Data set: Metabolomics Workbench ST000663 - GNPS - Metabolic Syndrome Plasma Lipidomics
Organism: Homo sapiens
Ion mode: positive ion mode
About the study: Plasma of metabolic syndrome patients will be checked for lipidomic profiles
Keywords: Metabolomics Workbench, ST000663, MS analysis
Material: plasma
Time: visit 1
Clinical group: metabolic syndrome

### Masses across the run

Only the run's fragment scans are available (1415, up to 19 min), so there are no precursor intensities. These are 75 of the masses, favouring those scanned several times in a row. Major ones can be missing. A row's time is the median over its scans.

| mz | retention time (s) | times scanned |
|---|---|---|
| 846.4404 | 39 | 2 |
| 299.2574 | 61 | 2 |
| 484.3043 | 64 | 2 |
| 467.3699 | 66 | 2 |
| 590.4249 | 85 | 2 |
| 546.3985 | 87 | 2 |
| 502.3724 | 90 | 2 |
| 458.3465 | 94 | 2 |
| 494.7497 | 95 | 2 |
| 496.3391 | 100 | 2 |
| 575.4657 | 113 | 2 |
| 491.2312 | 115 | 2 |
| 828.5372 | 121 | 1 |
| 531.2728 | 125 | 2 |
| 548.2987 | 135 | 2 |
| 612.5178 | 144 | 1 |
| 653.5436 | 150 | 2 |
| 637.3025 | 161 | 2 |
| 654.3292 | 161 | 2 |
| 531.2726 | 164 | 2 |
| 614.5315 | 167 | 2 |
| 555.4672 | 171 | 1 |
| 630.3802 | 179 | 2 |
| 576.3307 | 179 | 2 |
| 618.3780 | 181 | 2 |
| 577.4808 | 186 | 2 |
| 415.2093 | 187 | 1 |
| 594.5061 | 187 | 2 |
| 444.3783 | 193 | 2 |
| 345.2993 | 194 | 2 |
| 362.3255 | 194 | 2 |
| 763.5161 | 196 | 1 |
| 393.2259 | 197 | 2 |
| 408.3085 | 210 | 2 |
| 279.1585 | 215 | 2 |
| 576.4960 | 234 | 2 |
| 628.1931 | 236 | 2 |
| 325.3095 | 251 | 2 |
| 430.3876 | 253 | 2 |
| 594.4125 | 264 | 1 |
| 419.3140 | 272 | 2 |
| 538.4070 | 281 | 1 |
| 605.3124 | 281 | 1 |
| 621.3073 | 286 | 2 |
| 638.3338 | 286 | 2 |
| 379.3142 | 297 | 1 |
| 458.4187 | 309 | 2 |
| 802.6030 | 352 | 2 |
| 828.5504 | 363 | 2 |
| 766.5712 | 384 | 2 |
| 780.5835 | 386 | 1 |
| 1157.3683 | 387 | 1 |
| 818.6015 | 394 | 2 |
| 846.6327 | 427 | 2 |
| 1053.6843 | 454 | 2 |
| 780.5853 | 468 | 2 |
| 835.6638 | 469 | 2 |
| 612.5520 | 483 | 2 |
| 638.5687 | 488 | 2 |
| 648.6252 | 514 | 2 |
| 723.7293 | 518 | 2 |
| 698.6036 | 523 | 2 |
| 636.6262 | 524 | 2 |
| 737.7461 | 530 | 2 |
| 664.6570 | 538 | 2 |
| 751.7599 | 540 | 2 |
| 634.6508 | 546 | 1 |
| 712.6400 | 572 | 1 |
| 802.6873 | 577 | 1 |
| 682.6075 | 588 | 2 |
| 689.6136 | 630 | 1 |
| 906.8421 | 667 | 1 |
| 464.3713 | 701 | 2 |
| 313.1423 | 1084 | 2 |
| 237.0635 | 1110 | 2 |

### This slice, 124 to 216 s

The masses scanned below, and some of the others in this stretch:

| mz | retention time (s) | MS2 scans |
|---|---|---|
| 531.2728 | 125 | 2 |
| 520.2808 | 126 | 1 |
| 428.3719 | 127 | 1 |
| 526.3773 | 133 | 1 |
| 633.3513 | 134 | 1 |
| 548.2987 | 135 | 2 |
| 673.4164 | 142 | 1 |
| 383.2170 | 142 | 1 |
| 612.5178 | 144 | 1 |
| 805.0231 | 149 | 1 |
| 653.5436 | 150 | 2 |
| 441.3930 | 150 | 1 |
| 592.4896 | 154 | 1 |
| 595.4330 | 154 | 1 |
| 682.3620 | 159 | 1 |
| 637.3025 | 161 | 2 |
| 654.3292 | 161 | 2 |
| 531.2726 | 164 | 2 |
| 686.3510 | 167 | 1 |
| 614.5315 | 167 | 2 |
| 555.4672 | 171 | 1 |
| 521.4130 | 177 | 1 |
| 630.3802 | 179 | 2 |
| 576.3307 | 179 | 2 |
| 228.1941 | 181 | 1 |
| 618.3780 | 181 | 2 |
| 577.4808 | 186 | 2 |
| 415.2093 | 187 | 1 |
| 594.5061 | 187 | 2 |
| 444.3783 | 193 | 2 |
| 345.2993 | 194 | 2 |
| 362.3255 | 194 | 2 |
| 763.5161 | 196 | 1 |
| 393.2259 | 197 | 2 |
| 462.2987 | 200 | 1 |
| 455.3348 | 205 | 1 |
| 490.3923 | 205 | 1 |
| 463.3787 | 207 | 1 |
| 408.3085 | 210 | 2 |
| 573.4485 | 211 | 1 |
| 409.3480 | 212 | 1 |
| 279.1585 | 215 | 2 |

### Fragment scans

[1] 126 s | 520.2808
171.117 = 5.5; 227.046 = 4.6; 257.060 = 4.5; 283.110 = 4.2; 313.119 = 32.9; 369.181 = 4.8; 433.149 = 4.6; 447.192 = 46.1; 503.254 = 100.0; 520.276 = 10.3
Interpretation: Small ions: 171.117 C13H15+. Ranked ion formulas (unconfirmed): C27H42N3O5S+, score 0.43. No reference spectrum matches.

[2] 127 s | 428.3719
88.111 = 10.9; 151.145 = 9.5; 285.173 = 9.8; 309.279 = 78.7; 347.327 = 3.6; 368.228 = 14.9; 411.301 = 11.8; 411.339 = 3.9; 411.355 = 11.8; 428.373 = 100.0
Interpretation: Tentative composition C25H50NO4+. (p = 0.72).
Fragment ions: m/z 88.111 C5H14N+; m/z 309.279 C20H37O2+; m/z 428.373 C25H50NO4+ precursor

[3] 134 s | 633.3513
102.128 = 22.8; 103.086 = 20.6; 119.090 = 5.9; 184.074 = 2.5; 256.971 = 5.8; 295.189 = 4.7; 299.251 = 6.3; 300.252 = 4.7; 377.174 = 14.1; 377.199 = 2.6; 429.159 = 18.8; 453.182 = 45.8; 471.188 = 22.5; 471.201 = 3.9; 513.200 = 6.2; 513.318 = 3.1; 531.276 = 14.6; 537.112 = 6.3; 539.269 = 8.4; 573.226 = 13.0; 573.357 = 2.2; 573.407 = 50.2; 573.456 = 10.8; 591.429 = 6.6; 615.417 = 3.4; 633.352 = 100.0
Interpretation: Small ions: 103.086 C4H11N2O+, 102.128 C6H16N+. No confident formula. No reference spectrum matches.

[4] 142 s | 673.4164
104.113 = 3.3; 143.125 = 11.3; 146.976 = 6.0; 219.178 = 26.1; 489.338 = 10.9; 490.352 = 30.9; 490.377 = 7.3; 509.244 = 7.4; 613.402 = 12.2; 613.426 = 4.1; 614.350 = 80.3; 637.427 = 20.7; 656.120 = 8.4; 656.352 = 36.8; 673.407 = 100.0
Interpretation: Tentative composition C33H64NNaO9P+. The selected precursor is its M+1 isotope peak.

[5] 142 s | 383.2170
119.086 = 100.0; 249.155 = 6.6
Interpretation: Tentative composition C24H31O4+. A better scan would help confirm this. (p = 0.79).
Fragment ions: m/z 119.086 C9H11+

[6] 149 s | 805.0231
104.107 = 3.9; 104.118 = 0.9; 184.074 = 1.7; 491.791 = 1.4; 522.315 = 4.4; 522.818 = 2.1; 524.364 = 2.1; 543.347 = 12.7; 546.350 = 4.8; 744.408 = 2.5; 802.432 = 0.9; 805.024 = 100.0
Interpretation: Small ions: 104.118 C4H14N3+, 104.107 C5H14NO+. No confident formula. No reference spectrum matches.

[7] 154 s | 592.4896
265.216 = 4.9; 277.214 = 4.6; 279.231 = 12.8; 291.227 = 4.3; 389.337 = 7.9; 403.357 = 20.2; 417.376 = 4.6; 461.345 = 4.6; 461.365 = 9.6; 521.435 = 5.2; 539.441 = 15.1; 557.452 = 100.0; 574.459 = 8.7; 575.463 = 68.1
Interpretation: C36H66NO5+; most likely C36H62O5 as [M+NH4]+. No structure assigned. (p = 0.91).
Fragment ions: m/z 265.216 C17H29O2+; m/z 277.214 C18H29O2+; m/z 279.231 C18H31O2+; m/z 403.357 C27H47O2+; m/z 461.365 C29H49O4+; m/z 521.435 C36H57O2+; m/z 539.441 C36H59O3+ (2 H2O + NH3 lost); m/z 557.452 C36H61O4+ (H2O + NH3 lost); m/z 575.463 C36H63O5+ (NH3 lost)

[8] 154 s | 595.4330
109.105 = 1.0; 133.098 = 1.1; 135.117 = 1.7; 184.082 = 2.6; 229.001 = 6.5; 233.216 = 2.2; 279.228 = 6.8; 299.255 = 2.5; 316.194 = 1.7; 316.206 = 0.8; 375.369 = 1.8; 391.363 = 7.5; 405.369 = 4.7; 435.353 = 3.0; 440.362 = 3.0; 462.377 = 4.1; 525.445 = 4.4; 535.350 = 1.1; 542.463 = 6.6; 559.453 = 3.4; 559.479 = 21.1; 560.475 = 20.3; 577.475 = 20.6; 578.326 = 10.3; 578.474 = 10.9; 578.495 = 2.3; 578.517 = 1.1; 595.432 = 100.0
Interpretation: Tentative composition C36H60NaO5+. Another ion of the same compound would help confirm this.

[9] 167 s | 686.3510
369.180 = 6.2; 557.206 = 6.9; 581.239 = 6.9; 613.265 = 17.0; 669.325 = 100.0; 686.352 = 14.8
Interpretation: Neutral losses: NH3 to 669.325. No confident formula. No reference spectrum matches.

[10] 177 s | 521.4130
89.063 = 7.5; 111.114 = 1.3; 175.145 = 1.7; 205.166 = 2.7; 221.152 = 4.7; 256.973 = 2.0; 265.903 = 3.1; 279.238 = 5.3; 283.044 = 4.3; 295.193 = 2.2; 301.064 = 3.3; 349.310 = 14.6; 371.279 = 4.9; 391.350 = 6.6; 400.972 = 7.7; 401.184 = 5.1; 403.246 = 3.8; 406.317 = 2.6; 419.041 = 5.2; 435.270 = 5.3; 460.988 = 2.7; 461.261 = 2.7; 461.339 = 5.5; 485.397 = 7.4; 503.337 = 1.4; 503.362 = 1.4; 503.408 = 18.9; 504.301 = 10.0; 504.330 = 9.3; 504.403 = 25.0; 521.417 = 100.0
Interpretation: Neutral losses: H2O to 503.408, 2 H2O to 485.397. No confident formula. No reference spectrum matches.

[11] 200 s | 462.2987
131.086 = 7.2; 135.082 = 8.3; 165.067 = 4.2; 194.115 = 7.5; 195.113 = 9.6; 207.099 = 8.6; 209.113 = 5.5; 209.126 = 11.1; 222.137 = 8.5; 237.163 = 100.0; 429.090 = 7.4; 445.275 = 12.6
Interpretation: Neutral losses: NH3 to 445.275. Small ions: 131.086 C10H11+. No confident formula. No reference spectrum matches.

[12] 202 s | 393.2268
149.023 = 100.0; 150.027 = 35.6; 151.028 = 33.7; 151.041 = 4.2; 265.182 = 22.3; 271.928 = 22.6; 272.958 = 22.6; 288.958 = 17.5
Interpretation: Tentative composition C22H33O6+. A better scan would help confirm this.

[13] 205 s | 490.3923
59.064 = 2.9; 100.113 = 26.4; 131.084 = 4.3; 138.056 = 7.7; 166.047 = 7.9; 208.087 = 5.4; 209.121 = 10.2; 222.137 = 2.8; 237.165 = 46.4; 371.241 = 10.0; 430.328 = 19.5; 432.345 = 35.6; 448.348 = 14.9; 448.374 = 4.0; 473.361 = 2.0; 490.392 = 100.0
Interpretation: Neutral losses: C3H6 to 448.348. Small ions: 138.056 C7H8NO2+, 100.113 C6H14N+. No confident formula. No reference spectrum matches.

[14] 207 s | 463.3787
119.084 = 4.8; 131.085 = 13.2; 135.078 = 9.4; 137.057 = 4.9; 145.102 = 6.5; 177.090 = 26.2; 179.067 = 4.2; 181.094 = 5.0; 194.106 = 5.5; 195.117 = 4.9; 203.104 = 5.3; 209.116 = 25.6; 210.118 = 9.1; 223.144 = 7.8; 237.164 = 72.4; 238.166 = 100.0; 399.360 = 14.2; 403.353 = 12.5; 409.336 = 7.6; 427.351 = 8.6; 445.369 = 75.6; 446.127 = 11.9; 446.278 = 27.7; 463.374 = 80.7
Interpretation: Tentative composition C29H51O4+. (p = 0.54).
Fragment ions: m/z 131.085 C10H11+; m/z 145.102 C11H13+; m/z 177.090 C11H13O2+; m/z 195.117 C15H15+; m/z 209.116 C12H17O3+; m/z 237.164 C18H21+; m/z 399.360 C28H47O+ (CH2O2 + H2O lost); m/z 445.369 C29H49O3+ (H2O lost); m/z 463.374 C29H51O4+ precursor
Possible structures for C29H50O4 [M+H]+ (probability): 21% Alpha-Tocospiro A, CC(=O)C1(O)C(C)=C(C)C(=O)C12CCC(C)(CCCC(C)CCCC(C)CCCC(C)C)O2; 11% CC(=O)C12OC(C)(CCCC(C)CCCC(C)CCCC(C)C)CCC1(O)C(=O)C(C)=C2C; 6% CC1=C(CCC(C)(O)CCCC(C)CCCC(C)CCCC(C)C)C(=O)C2(C)OC2(C)C1=O; 4% CC1=C(C)C(=O)C2(CCC(C)(O)CCCC(C)CCCC(C)CCCC(C)C)OC2(C)C1=O; 58% something else

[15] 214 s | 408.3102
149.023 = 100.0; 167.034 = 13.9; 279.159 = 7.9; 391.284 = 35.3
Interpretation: C24H42NO4+; most likely C24H38O4 as [M+NH4]+. No structure assigned. (p = 0.96). Likely class: Benzene and substituted derivatives.
Fragment ions: m/z 149.023 C8H5O3+; m/z 167.034 C8H7O4+; m/z 279.159 C16H23O4+; m/z 391.284 C24H39O4+ (NH3 lost)
Possible structures for C24H38O4 [M+NH4]+ (probability): 43% Bis(2-ethylhexyl) terephthalate, CCCCC(CC)COC(=O)c1ccc(C(=O)OCC(CC)CCCC)cc1; 5% bis(2-ethylhexyl) benzene-1,3-dicarboxylate, CCCCC(CC)COC(=O)c1cccc(C(=O)OCC(CC)CCCC)c1; 52% something else

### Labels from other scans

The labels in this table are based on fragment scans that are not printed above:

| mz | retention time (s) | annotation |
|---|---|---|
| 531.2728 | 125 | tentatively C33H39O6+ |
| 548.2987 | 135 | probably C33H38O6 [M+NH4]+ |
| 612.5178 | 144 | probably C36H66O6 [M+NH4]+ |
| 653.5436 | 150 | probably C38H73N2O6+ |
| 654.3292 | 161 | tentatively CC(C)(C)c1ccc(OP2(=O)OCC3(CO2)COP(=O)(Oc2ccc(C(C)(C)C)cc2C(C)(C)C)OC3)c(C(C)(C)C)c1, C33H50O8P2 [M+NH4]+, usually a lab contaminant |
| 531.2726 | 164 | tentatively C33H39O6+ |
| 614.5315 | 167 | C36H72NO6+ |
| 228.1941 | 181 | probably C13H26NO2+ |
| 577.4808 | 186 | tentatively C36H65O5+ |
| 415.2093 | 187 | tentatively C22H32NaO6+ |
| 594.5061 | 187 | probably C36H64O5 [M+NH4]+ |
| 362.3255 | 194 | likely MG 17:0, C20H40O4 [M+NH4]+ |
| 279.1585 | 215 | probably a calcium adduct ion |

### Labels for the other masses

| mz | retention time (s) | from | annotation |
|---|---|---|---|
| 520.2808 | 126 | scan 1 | not assigned |
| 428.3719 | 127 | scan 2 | tentatively C25H50NO4+ |
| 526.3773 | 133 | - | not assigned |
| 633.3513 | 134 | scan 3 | not assigned |
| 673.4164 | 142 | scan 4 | perhaps an isotope peak of C33H64NNaO9P+ |
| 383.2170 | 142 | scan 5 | tentatively C24H31O4+ |
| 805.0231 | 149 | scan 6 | not assigned |
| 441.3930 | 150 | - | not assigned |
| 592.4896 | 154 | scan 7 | probably C36H62O5 [M+NH4]+ |
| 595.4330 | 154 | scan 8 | tentatively C36H60NaO5+ |
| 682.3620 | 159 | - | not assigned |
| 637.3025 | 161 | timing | probably [M+H]+ of the molecule that gives 654.3292 (C33H50O8P2), usually a lab contaminant |
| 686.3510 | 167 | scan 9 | not assigned |
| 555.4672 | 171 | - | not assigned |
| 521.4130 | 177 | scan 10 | not assigned |
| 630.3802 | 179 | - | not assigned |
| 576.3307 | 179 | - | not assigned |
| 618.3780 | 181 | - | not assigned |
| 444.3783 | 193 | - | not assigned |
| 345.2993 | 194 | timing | probably [M+H]+ of the molecule that gives 362.3255 (likely MG 17:0) |
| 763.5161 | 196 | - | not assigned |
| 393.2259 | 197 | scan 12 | tentatively C22H33O6+ |
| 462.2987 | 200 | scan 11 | not assigned |
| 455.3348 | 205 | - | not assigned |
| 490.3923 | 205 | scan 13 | not assigned |
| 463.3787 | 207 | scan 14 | tentatively C29H51O4+ |
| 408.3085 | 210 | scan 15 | probably C24H38O4 [M+NH4]+ |
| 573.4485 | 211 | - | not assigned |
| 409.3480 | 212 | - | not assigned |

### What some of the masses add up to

- At 161 s, 2 masses probably come from one molecule, tentatively CC(C)(C)c1ccc(OP2(=O)OCC3(CO2)COP(=O)(Oc2ccc(C(C)(C)C)cc2C(C)(C)C)OC3)c(C(C)(C)C)c1 (C33H50O8P2), usually a lab contaminant: 654.3292 [M+NH4]+ and 637.3025 [M+H]+.
- At 194 s, 2 masses probably come from one molecule, likely MG 17:0 (C20H40O4): 362.3255 [M+NH4]+ and 345.2993 [M+H]+.